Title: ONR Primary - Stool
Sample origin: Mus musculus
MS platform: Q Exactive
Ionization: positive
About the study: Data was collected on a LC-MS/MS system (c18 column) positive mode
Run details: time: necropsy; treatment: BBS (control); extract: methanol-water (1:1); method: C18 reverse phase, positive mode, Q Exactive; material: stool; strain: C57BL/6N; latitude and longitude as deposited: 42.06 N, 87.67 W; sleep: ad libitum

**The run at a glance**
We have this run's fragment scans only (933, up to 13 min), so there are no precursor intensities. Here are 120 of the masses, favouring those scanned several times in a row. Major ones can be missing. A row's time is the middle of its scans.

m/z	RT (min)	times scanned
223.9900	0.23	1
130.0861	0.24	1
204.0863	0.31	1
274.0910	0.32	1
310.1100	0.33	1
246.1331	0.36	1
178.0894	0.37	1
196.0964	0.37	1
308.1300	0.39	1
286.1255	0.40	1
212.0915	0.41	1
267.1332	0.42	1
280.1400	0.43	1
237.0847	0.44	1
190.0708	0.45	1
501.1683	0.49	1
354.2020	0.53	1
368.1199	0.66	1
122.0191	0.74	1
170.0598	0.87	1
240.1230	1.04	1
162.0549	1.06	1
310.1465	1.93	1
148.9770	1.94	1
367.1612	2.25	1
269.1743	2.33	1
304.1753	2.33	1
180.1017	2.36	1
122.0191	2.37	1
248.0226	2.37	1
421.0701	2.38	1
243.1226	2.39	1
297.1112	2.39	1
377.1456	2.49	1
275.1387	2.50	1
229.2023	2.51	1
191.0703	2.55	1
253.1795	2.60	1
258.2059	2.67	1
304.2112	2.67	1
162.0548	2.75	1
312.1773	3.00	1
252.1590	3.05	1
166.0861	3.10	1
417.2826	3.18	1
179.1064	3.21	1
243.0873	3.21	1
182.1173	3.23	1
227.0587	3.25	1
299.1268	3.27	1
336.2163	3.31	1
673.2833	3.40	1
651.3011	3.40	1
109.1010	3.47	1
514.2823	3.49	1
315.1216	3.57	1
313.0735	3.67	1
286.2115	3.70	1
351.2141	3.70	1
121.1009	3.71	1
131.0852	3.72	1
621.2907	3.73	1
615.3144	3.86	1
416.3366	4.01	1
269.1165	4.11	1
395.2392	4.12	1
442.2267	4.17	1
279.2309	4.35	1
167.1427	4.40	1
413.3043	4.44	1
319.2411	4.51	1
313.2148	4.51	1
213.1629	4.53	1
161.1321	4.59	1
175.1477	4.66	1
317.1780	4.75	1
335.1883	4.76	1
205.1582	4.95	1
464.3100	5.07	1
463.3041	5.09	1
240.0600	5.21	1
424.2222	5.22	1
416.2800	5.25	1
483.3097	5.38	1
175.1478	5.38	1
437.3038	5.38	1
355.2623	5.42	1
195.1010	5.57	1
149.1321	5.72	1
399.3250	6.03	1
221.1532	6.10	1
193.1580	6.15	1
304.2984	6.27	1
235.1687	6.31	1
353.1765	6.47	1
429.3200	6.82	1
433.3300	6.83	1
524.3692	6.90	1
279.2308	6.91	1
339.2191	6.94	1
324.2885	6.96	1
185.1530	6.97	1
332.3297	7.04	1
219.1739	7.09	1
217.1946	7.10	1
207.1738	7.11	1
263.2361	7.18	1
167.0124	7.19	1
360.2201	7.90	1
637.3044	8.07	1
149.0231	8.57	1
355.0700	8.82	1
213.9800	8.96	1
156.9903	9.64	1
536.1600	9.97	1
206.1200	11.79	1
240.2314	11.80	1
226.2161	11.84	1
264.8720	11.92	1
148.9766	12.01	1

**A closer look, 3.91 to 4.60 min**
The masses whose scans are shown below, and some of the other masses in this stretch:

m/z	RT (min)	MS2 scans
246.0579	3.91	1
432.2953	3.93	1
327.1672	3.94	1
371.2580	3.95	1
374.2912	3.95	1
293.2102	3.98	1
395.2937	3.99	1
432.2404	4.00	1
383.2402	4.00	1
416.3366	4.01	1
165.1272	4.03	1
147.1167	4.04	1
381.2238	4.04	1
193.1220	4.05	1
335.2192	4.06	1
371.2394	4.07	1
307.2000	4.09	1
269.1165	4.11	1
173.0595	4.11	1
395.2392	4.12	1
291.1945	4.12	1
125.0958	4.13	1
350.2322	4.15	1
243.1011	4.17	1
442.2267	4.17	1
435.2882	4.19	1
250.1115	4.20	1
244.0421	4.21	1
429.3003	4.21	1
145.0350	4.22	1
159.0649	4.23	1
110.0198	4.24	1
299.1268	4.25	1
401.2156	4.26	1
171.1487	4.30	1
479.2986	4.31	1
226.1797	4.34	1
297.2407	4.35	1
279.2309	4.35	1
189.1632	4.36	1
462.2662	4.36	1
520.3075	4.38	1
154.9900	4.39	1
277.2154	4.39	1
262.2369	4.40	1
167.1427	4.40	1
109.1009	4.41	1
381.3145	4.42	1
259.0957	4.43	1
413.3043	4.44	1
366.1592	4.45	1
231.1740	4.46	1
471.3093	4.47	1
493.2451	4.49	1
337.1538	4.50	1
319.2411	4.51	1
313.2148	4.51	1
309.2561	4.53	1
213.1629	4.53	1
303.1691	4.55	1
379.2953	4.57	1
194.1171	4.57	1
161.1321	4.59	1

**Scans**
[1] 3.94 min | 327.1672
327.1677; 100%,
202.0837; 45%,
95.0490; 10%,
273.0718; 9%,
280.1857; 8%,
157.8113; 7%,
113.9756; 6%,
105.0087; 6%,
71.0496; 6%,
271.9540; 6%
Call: Ion formula probably C17H24N2NaO3+.
Structure candidates for C17H24N2O3 [M+Na]+, most likely first: COC(=O)C(Cc1ccccc1)NC(=O)C1(N)CCCCC1: 0.11; something else: 0.89
Peaks: m/z 71.0496 C4H7O+; m/z 95.0490 C6H7O+; m/z 202.0837 C10H13NNaO2+; m/z 327.1677 precursor

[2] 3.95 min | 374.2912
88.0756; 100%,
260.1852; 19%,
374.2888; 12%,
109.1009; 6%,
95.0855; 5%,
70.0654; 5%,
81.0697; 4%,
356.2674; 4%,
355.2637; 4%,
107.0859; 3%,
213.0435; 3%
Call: C20H40NO5+; most likely C20H39NO5 as [M+H]+. No structure assigned.
Peaks: m/z 70.0654 C4H8N+; m/z 81.0697 C6H9+; m/z 88.0756 C4H10NO+; m/z 95.0855 C7H11+; m/z 109.1009 C8H13+; m/z 260.1852 C13H26NO4+; m/z 374.2888 precursor

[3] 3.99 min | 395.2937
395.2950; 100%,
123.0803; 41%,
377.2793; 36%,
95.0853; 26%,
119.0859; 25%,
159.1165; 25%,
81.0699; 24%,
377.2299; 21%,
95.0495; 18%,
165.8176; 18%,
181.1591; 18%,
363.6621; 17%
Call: Ion formula probably C27H39O2+.
Structure candidates for C27H38O2 [M+H]+, most likely first: CC12CCC(O)CC1=CCC1C2CCC2(C)C1CC1C3CCCCC3=CC(=O)C12: 0.38; CC(C)=CCCC(C)=CCC(C=C(C)CCC=C(C)C)CC1=CC(=O)C=CC1=O: 0.05; something else: 0.57
Peaks: m/z 81.0699 C6H9+; m/z 95.0495 C6H7O+; m/z 95.0853 C7H11+; m/z 119.0859 C9H11+; m/z 123.0803 C8H11O+; m/z 159.1165 C12H15+; m/z 181.1591 C12H21O+; m/z 395.2950 precursor

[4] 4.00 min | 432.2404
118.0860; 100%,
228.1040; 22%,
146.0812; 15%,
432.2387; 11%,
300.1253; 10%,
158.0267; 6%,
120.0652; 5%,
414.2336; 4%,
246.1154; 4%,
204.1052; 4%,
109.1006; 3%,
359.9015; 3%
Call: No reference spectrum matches. Ranked ion formulas (unconfirmed): C21H38NO6S+ 0.90. The first would be C21H37NO6S as [M+H]+. If C21H38NO6S+: assigned product ions: 300.1253 C14H22NO4S+, 228.1040 C11H18NO2S+, 158.0267 C6H8NO2S+, 146.0812 C6H12NO3+, 120.0652 C4H10NO3+, 118.0860 C5H12NO2+.

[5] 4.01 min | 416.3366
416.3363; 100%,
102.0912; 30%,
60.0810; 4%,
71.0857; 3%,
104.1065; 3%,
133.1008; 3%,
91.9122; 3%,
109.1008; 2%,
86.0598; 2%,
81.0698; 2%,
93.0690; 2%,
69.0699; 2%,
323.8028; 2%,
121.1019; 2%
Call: Ion formula probably C23H46NO5+. A better scan would help confirm this.
Peaks: m/z 60.0810 C3H10N+; m/z 69.0699 C5H9+; m/z 71.0857 C5H11+; m/z 81.0698 C6H9+; m/z 86.0598 C4H8NO+; m/z 93.0690 C7H9+; m/z 102.0912 C5H12NO+; m/z 104.1065 C5H14NO+; m/z 109.1008 C8H13+; m/z 121.1019 C9H13+; m/z 133.1008 C10H13+; m/z 416.3363 precursor

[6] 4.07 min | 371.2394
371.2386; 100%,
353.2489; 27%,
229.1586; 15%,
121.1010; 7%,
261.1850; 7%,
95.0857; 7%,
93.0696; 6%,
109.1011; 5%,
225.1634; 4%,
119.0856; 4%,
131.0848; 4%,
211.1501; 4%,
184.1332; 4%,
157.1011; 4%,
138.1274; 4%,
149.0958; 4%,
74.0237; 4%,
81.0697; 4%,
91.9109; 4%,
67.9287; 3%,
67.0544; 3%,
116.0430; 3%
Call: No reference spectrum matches. No formula scored well. Fragments with one fitting formula: 157.1011 C12H13+, 138.1274 C9H16N+, 131.0848 C10H11+, 121.1010 C9H13+, 119.0856 C9H11+, 109.1011 C8H13+, 95.0857 C7H11+, 93.0696 C7H9+, 81.0697 C6H9+, 74.0237 C2H4NO2+, 67.0544 C5H7+.

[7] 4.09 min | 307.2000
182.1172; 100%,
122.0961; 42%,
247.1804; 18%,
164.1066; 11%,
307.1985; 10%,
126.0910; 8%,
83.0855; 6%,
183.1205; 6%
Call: Ion formula probably C17H27N2O3+.
Peaks: m/z 83.0855 C6H11+; m/z 122.0961 C8H12N+; m/z 126.0910 C7H12NO+; m/z 164.1066 C10H14NO+; m/z 182.1172 C10H16NO2+; m/z 247.1804 C15H23N2O+ (C2H4O2 lost); m/z 307.1985 precursor

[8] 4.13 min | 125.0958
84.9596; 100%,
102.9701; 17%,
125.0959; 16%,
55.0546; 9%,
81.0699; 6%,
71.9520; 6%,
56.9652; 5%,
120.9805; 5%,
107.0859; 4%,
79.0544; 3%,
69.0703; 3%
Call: C8H13O+; most likely C8H12O as [M+H]+. No structure assigned. Some main peaks are unassigned, so the spectrum may be mixed.

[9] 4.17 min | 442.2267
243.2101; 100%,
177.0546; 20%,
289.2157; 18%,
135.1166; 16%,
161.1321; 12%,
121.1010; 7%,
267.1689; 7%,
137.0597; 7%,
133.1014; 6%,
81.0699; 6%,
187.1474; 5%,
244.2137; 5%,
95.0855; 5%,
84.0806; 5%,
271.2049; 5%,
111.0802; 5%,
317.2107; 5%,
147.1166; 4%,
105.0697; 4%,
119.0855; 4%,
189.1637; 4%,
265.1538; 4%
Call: Ion formula probably C22H36NO6S+.
Peaks: m/z 81.0699 C6H9+; m/z 84.0806 C5H10N+; m/z 95.0855 C7H11+; m/z 105.0697 C8H9+; m/z 111.0802 C7H11O+; m/z 119.0855 C9H11+; m/z 121.1010 C9H13+; m/z 133.1014 C10H13+; m/z 135.1166 C10H15+; m/z 137.0597 C8H9O2+; m/z 147.1166 C11H15+; m/z 161.1321 C12H17+; m/z 177.0546 C10H9O3+; m/z 187.1474 C14H19+; m/z 243.2101 C18H27+; m/z 271.2049 C19H27O+; m/z 289.2157 C19H29O2+; m/z 317.2107 C20H29O3+

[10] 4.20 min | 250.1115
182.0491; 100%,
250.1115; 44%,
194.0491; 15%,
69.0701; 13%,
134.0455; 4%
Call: [M+H]+ of C11H15N5S; best candidate, uncertain: N-(3-methylbut-2-enyl)-2-methylsulfanyl-7H-purin-6-amine, CSc1nc(NCC=C(C)C)c2[nH]cnc2n1.
Structure candidates for C11H15N5S [M+H]+, most likely first: N-(3-methylbut-2-enyl)-2-methylsulfanyl-7H-purin-6-amine, CSc1nc(NCC=C(C)C)c2[nH]cnc2n1: 0.62; something else: 0.38
Peaks: m/z 69.0701 C5H9+; m/z 134.0455 C5H4N5+; m/z 182.0491 C6H8N5S+ (C5H8 lost); m/z 194.0491 C7H8N5S+ (C4H8 lost); m/z 250.1115 precursor

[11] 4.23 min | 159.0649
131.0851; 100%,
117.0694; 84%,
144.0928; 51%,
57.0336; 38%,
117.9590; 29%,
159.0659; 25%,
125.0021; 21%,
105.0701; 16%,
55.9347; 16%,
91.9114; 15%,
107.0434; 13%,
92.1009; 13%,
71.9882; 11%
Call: Ion formula probably C7H11O4+. A better scan would help confirm this.

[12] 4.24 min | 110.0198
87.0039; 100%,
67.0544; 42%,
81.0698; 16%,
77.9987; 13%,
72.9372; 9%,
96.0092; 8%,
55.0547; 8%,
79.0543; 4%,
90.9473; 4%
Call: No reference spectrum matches. No formula scored well.

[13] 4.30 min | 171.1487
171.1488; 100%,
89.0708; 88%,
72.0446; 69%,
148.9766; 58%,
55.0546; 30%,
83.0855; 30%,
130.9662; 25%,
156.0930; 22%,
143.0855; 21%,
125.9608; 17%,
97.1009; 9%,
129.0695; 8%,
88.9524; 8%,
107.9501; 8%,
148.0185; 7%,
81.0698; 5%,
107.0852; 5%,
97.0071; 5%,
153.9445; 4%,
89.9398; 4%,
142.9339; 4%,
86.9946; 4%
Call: C9H19N2O+; most likely C9H18N2O as [M+H]+. No structure assigned.
Structure candidates for C9H18N2O [M+H]+, most likely first: 3-Cyclohexyl-1,1-dimethylurea, CN(C)C(=O)NC1CCCCC1: 0.20; something else: 0.80
Peaks: m/z 55.0546 C4H7+; m/z 72.0446 C3H6NO+ (C6H13N lost); m/z 81.0698 C6H9+ (C3H10N2O lost); m/z 83.0855 C6H11+ (C3H8N2O lost); m/z 89.0708 C3H9N2O+ (C6H10 lost); m/z 97.1009 C7H13+ (C2H6N2O lost); m/z 107.0852 C8H11+; m/z 171.1488 precursor

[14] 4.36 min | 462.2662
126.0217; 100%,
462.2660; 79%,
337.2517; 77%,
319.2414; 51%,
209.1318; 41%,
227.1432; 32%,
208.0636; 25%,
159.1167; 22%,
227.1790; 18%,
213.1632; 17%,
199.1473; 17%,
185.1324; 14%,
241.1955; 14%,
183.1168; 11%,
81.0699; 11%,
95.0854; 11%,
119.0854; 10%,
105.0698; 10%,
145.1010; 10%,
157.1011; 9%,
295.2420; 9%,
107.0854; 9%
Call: Ion formula probably C26H40NO4S+.
Peaks: m/z 81.0699 C6H9+; m/z 95.0854 C7H11+; m/z 105.0698 C8H9+; m/z 107.0854 C8H11+; m/z 119.0854 C9H11+; m/z 126.0217 C2H8NO3S+; m/z 145.1010 C11H13+; m/z 157.1011 C12H13+; m/z 159.1167 C12H15+; m/z 183.1168 C14H15+; m/z 185.1324 C14H17+; m/z 199.1473 C15H19+; m/z 208.0636 C7H14NO4S+; m/z 209.1318 C16H17+; m/z 213.1632 C16H21+; m/z 227.1432 C16H19O+; m/z 227.1790 C17H23+; m/z 241.1955 C18H25+; m/z 295.2420 C22H31+; m/z 319.2414 C24H31+; m/z 337.2517 C24H33O+; m/z 462.2660 precursor

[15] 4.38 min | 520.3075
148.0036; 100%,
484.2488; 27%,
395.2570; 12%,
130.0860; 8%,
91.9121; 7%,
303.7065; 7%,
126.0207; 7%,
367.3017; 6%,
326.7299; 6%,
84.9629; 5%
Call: C27H47NNaO5S+; most likely C27H47NO5S as [M+Na]+. No structure assigned. A better scan would help confirm this.
Structure candidates for C27H47NO5S [M+Na]+, most likely first: CC(CCC(=O)NCCS(=O)(=O)O)C1CCC2C1(C)CCC1C3(C)CCCCC3CC(O)C12C: 0.08; COC1CCC2(C)C(CCC3C2CCC2(C)C(C(C)CCC(=O)NCCS(=O)(=O)O)CCC32)C1 (in silico): 0.06; CC1CCC2(C)C(C1)CC(O)C1C2CCC2(C)C(C(C)CCC(=O)NCCS(=O)(=O)O)CCC12: 0.04; CC(CCCC(=O)NCCS(=O)(=O)O)C1CCC2C3CCC4CC(O)CCC4(C)C3CCC12C (in silico): 0.04; CC(CCC(=O)NCCS(=O)(=O)O)C1CCC2C3CC(C)C4CC(O)CCC4(C)C3CCC12C: 0.04; something else: 0.74
Peaks: m/z 126.0207 C2H8NO3S+; m/z 130.0860 C6H12NO2+

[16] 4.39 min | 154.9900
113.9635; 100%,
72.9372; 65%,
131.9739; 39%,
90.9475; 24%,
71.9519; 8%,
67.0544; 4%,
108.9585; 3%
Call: Likely inorganic or metal-containing ion.

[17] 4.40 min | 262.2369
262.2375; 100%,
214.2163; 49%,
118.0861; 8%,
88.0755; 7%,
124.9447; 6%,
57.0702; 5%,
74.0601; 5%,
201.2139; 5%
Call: [M+H]+ of C14H31NO3; a weak lead is N,N-bis(2-hydroxyethyl)decan-1-amine oxide, CCCCCCCCCC[N+]([O-])(CCO)CCO or something close to it.
Peaks: m/z 57.0702 C4H9+; m/z 74.0601 C3H8NO+; m/z 88.0755 C4H10NO+; m/z 118.0861 C5H12NO2+; m/z 214.2163 C13H28NO+ (CH4O2 lost); m/z 262.2375 precursor

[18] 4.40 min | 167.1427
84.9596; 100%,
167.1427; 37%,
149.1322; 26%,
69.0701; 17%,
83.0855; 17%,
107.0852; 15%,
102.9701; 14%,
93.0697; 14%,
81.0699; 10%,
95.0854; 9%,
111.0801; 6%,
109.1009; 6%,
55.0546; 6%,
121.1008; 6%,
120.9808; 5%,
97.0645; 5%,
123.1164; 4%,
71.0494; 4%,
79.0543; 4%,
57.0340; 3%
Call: Ion formula C11H19O+; adduct and structure open.

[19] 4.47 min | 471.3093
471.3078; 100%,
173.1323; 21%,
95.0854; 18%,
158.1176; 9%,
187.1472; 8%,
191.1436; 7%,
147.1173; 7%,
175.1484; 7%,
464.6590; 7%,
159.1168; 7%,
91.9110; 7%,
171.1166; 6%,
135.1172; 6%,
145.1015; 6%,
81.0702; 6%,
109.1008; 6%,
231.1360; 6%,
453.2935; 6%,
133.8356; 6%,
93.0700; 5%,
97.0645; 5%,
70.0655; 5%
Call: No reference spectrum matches. No formula scored well. Fragments with one fitting formula: 173.1323 C13H17+, 171.1166 C13H15+, 159.1168 C12H15+, 158.1176 C8H16NO2+, 147.1173 C11H15+, 145.1015 C11H13+, 135.1172 C10H15+, 109.1008 C8H13+, 95.0854 C7H11+, 93.0700 C7H9+, 81.0702 C6H9+, 70.0655 C4H8N+. Commonly read as 70.0655 (proline immonium), though other structures fit.

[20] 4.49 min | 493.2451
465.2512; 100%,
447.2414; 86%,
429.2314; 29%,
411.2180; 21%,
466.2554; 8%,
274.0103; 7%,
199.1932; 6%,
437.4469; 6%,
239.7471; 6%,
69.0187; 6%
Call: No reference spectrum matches. Ranked ion formulas (unconfirmed): C32H33N2O3+ 0.16. Precursor loses CO to 465.2512, CH2O2 to 447.2414, CH2O2 + H2O to 429.2314.

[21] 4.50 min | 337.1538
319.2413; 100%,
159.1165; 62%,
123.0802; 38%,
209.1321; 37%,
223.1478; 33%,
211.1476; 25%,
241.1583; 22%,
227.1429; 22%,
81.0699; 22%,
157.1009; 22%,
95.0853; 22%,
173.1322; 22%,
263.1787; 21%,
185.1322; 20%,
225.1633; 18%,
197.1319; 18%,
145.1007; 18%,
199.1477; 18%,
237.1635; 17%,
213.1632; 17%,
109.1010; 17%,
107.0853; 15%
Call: Ion formula C20H21N2O3+; adduct and structure open. A better scan would help confirm this.
Peaks: m/z 81.0699 C6H9+; m/z 95.0853 C7H11+; m/z 107.0853 C8H11+; m/z 109.1010 C8H13+; m/z 123.0802 C8H11O+; m/z 145.1007 C11H13+; m/z 157.1009 C12H13+; m/z 159.1165 C12H15+; m/z 173.1322 C13H17+; m/z 185.1322 C14H17+; m/z 197.1319 C15H17+; m/z 209.1321 C16H17+; m/z 211.1476 C16H19+; m/z 223.1478 C17H19+; m/z 225.1633 C17H21+; m/z 227.1429 C16H19O+; m/z 237.1635 C18H21+ (C2N2O3 lost); m/z 241.1583 C17H21O+ (C3N2O2 lost)

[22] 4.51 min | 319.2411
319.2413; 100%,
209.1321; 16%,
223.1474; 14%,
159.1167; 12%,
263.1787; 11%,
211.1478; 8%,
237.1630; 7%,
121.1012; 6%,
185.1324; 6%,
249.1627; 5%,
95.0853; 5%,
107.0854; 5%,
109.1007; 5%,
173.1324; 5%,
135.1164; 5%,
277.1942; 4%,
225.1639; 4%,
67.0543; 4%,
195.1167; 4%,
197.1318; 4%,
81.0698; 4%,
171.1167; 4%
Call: Ion formula probably C24H31+.
Peaks: m/z 67.0543 C5H7+; m/z 81.0698 C6H9+; m/z 95.0853 C7H11+; m/z 107.0854 C8H11+; m/z 109.1007 C8H13+; m/z 121.1012 C9H13+; m/z 135.1164 C10H15+; m/z 159.1167 C12H15+; m/z 171.1167 C13H15+; m/z 173.1324 C13H17+; m/z 185.1324 C14H17+; m/z 195.1167 C15H15+; m/z 197.1318 C15H17+; m/z 209.1321 C16H17+; m/z 211.1478 C16H19+; m/z 223.1474 C17H19+ (C7H12 lost); m/z 225.1639 C17H21+ (C7H10 lost); m/z 237.1630 C18H21+ (C6H10 lost); m/z 249.1627 C19H21+ (C5H10 lost); m/z 263.1787 C20H23+ (C4H8 lost); m/z 277.1942 C21H25+ (C3H6 lost); m/z 319.2413 precursor

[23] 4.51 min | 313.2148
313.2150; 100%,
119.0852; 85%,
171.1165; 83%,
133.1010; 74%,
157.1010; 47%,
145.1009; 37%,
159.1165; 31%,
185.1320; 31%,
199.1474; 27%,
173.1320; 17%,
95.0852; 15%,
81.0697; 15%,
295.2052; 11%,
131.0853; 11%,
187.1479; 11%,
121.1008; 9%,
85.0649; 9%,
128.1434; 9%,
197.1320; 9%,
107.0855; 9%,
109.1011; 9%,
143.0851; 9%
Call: Ion formula probably C21H29O2+.
Peaks: m/z 81.0697 C6H9+; m/z 85.0649 C5H9O+; m/z 95.0852 C7H11+; m/z 107.0855 C8H11+; m/z 109.1011 C8H13+; m/z 119.0852 C9H11+; m/z 121.1008 C9H13+; m/z 131.0853 C10H11+; m/z 133.1010 C10H13+; m/z 143.0851 C11H11+; m/z 145.1009 C11H13+; m/z 157.1010 C12H13+; m/z 159.1165 C12H15+; m/z 171.1165 C13H15+; m/z 173.1320 C13H17+; m/z 185.1320 C14H17+; m/z 187.1479 C14H19+; m/z 197.1320 C15H17+; m/z 199.1474 C15H19+; m/z 295.2052 C21H27O+ (H2O lost); m/z 313.2150 precursor

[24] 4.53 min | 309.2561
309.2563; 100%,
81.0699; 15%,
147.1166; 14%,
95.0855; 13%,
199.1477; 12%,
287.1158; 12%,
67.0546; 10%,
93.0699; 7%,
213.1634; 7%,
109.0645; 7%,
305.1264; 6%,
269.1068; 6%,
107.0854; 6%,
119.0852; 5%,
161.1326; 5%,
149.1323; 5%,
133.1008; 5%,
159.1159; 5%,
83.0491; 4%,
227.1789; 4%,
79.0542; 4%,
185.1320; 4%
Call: Ion formula probably C23H33+. This ion alone may not settle the call.
Peaks: m/z 67.0546 C5H7+; m/z 79.0542 C6H7+; m/z 81.0699 C6H9+; m/z 93.0699 C7H9+; m/z 95.0855 C7H11+; m/z 107.0854 C8H11+; m/z 119.0852 C9H11+; m/z 133.1008 C10H13+; m/z 147.1166 C11H15+; m/z 149.1323 C11H17+; m/z 159.1159 C12H15+; m/z 161.1326 C12H17+; m/z 185.1320 C14H17+; m/z 199.1477 C15H19+; m/z 213.1634 C16H21+ (C7H12 lost); m/z 227.1789 C17H23+ (C6H10 lost); m/z 309.2563 precursor

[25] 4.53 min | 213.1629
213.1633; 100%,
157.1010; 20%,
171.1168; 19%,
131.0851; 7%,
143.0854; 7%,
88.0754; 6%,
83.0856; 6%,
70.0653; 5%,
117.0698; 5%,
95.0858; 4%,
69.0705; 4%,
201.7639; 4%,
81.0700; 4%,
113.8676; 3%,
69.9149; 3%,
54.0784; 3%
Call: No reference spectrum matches. No formula scored well. Precursor loses C3H6 to 171.1168, C4H8 to 157.1010. Fragments with one fitting formula: 171.1168 C13H15+, 157.1010 C12H13+, 143.0854 C11H11+, 131.0851 C10H11+, 117.0698 C9H9+, 95.0858 C7H11+, 83.0856 C6H11+, 81.0700 C6H9+, 69.0705 C5H9+.

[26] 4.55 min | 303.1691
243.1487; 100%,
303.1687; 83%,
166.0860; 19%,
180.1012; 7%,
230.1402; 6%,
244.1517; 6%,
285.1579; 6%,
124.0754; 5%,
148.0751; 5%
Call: [M+H]+ of C17H22N2O3; a weak lead is CCC1=C(C)C(=O)NC1=Cc1[nH]c(C)c(CCC(=O)O)c1C or something close to it.
Structure candidates for C17H22N2O3 [M+H]+, most likely first: CCC1=C(C)C(=O)NC1=Cc1[nH]c(C)c(CCC(=O)O)c1C: 0.29; CCC1=C(CC)C(=Cc2[nH]cc(CCC(=O)O)c2C)NC1=O: 0.05; CCC1=C(C)C(=O)NC1=Cc1cc(C)c(CCCC(=O)O)[nH]1: 0.04; something else: 0.62
Peaks: m/z 124.0754 C7H10NO+; m/z 148.0751 C9H10NO+; m/z 166.0860 C9H12NO2+; m/z 180.1012 C10H14NO2+; m/z 243.1487 C15H19N2O+ (C2H4O2 lost); m/z 285.1579 C17H21N2O2+ (H2O lost); m/z 303.1687 precursor

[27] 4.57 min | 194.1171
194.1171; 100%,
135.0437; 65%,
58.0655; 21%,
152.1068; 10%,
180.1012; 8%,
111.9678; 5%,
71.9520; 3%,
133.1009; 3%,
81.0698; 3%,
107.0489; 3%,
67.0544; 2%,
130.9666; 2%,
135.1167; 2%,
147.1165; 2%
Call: [M]+ of C11H16NO2; a weak lead is (4-carboxyphenyl)methyl-trimethylazanium, C[N+](C)(C)Cc1ccc(C(=O)O)cc1 or something close to it.
Structure candidates for C11H16NO2 [M]+, most likely first: (4-carboxyphenyl)methyl-trimethylazanium, C[N+](C)(C)Cc1ccc(C(=O)O)cc1: 0.48; (3-carboxyphenyl)methyl-trimethylazanium, C[N+](C)(C)Cc1cccc(C(=O)O)c1: 0.06; something else: 0.46
Peaks: m/z 58.0655 C3H8N+; m/z 81.0698 C6H9+; m/z 133.1009 C10H13+ (CH3NO2 lost); m/z 135.0437 C8H7O2+ (C3H9N lost); m/z 152.1068 C9H14NO+ (C2H2O lost); m/z 180.1012 C10H14NO2+ (CH2 lost); m/z 194.1171 precursor

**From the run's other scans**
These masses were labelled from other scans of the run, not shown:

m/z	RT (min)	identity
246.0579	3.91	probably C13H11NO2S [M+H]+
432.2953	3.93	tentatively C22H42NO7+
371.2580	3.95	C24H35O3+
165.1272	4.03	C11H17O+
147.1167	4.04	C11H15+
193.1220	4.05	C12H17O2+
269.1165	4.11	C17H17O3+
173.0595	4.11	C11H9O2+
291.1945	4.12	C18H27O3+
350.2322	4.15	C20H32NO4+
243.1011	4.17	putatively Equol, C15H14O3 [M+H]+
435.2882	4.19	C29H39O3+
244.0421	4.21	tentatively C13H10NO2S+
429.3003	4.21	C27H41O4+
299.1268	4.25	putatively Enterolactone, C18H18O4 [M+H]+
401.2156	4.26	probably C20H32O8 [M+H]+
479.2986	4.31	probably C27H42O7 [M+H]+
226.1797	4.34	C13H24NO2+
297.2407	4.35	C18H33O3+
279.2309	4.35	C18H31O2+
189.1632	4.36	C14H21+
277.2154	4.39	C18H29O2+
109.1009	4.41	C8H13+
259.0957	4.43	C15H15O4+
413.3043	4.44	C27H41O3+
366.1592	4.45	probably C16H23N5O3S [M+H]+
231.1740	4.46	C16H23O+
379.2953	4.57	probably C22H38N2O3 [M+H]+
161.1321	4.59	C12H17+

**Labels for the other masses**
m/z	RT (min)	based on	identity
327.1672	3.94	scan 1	tentatively C17H24N2NaO3+
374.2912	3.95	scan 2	probably C20H39NO5 [M+H]+
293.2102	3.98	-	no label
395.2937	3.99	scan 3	tentatively C27H39O2+
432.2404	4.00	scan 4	no label
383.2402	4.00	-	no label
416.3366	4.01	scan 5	tentatively C23H46NO5+
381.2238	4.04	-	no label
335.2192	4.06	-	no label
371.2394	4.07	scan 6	no label
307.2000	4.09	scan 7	tentatively C17H27N2O3+
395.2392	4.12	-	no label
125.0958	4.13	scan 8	probably C8H12O [M+H]+ (the spectrum may be mixed)
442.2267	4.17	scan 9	tentatively C22H36NO6S+
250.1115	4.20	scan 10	tentatively N-(3-methylbut-2-enyl)-2-methylsulfanyl-7H-purin-6-amine, C11H15N5S [M+H]+
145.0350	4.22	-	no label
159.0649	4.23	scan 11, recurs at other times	tentatively C7H11O4+ (perhaps background, or a peak's tail)
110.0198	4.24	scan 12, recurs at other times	no label (perhaps background, or a peak's tail)
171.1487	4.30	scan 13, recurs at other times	probably C9H18N2O [M+H]+ (perhaps background, or a peak's tail)
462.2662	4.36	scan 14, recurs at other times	tentatively C26H40NO4S+ (perhaps background, or a peak's tail)
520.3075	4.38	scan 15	probably C27H47NO5S [M+Na]+
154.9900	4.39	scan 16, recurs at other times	probably an inorganic or metal-containing ion (perhaps background, or a peak's tail)
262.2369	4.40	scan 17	tentatively N,N-bis(2-hydroxyethyl)decan-1-amine oxide or an isomer, C14H31NO3 [M+H]+, usually a lab contaminant
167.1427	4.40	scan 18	probably C11H19O+
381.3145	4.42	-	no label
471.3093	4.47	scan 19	no label
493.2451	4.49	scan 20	no label
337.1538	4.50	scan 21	probably C20H21N2O3+
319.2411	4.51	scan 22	tentatively C24H31+
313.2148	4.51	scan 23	tentatively C21H29O2+
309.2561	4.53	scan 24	tentatively C23H33+
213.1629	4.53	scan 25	no label
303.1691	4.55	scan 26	tentatively CCC1=C(C)C(=O)NC1=Cc1[nH]c(C)c(CCC(=O)O)c1C or an isomer, C17H22N2O3 [M+H]+
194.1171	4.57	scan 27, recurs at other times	tentatively (4-carboxyphenyl)methyl-trimethylazanium or an isomer, C11H16NO2 [M]+, usually a lab contaminant (perhaps background, or a peak's tail)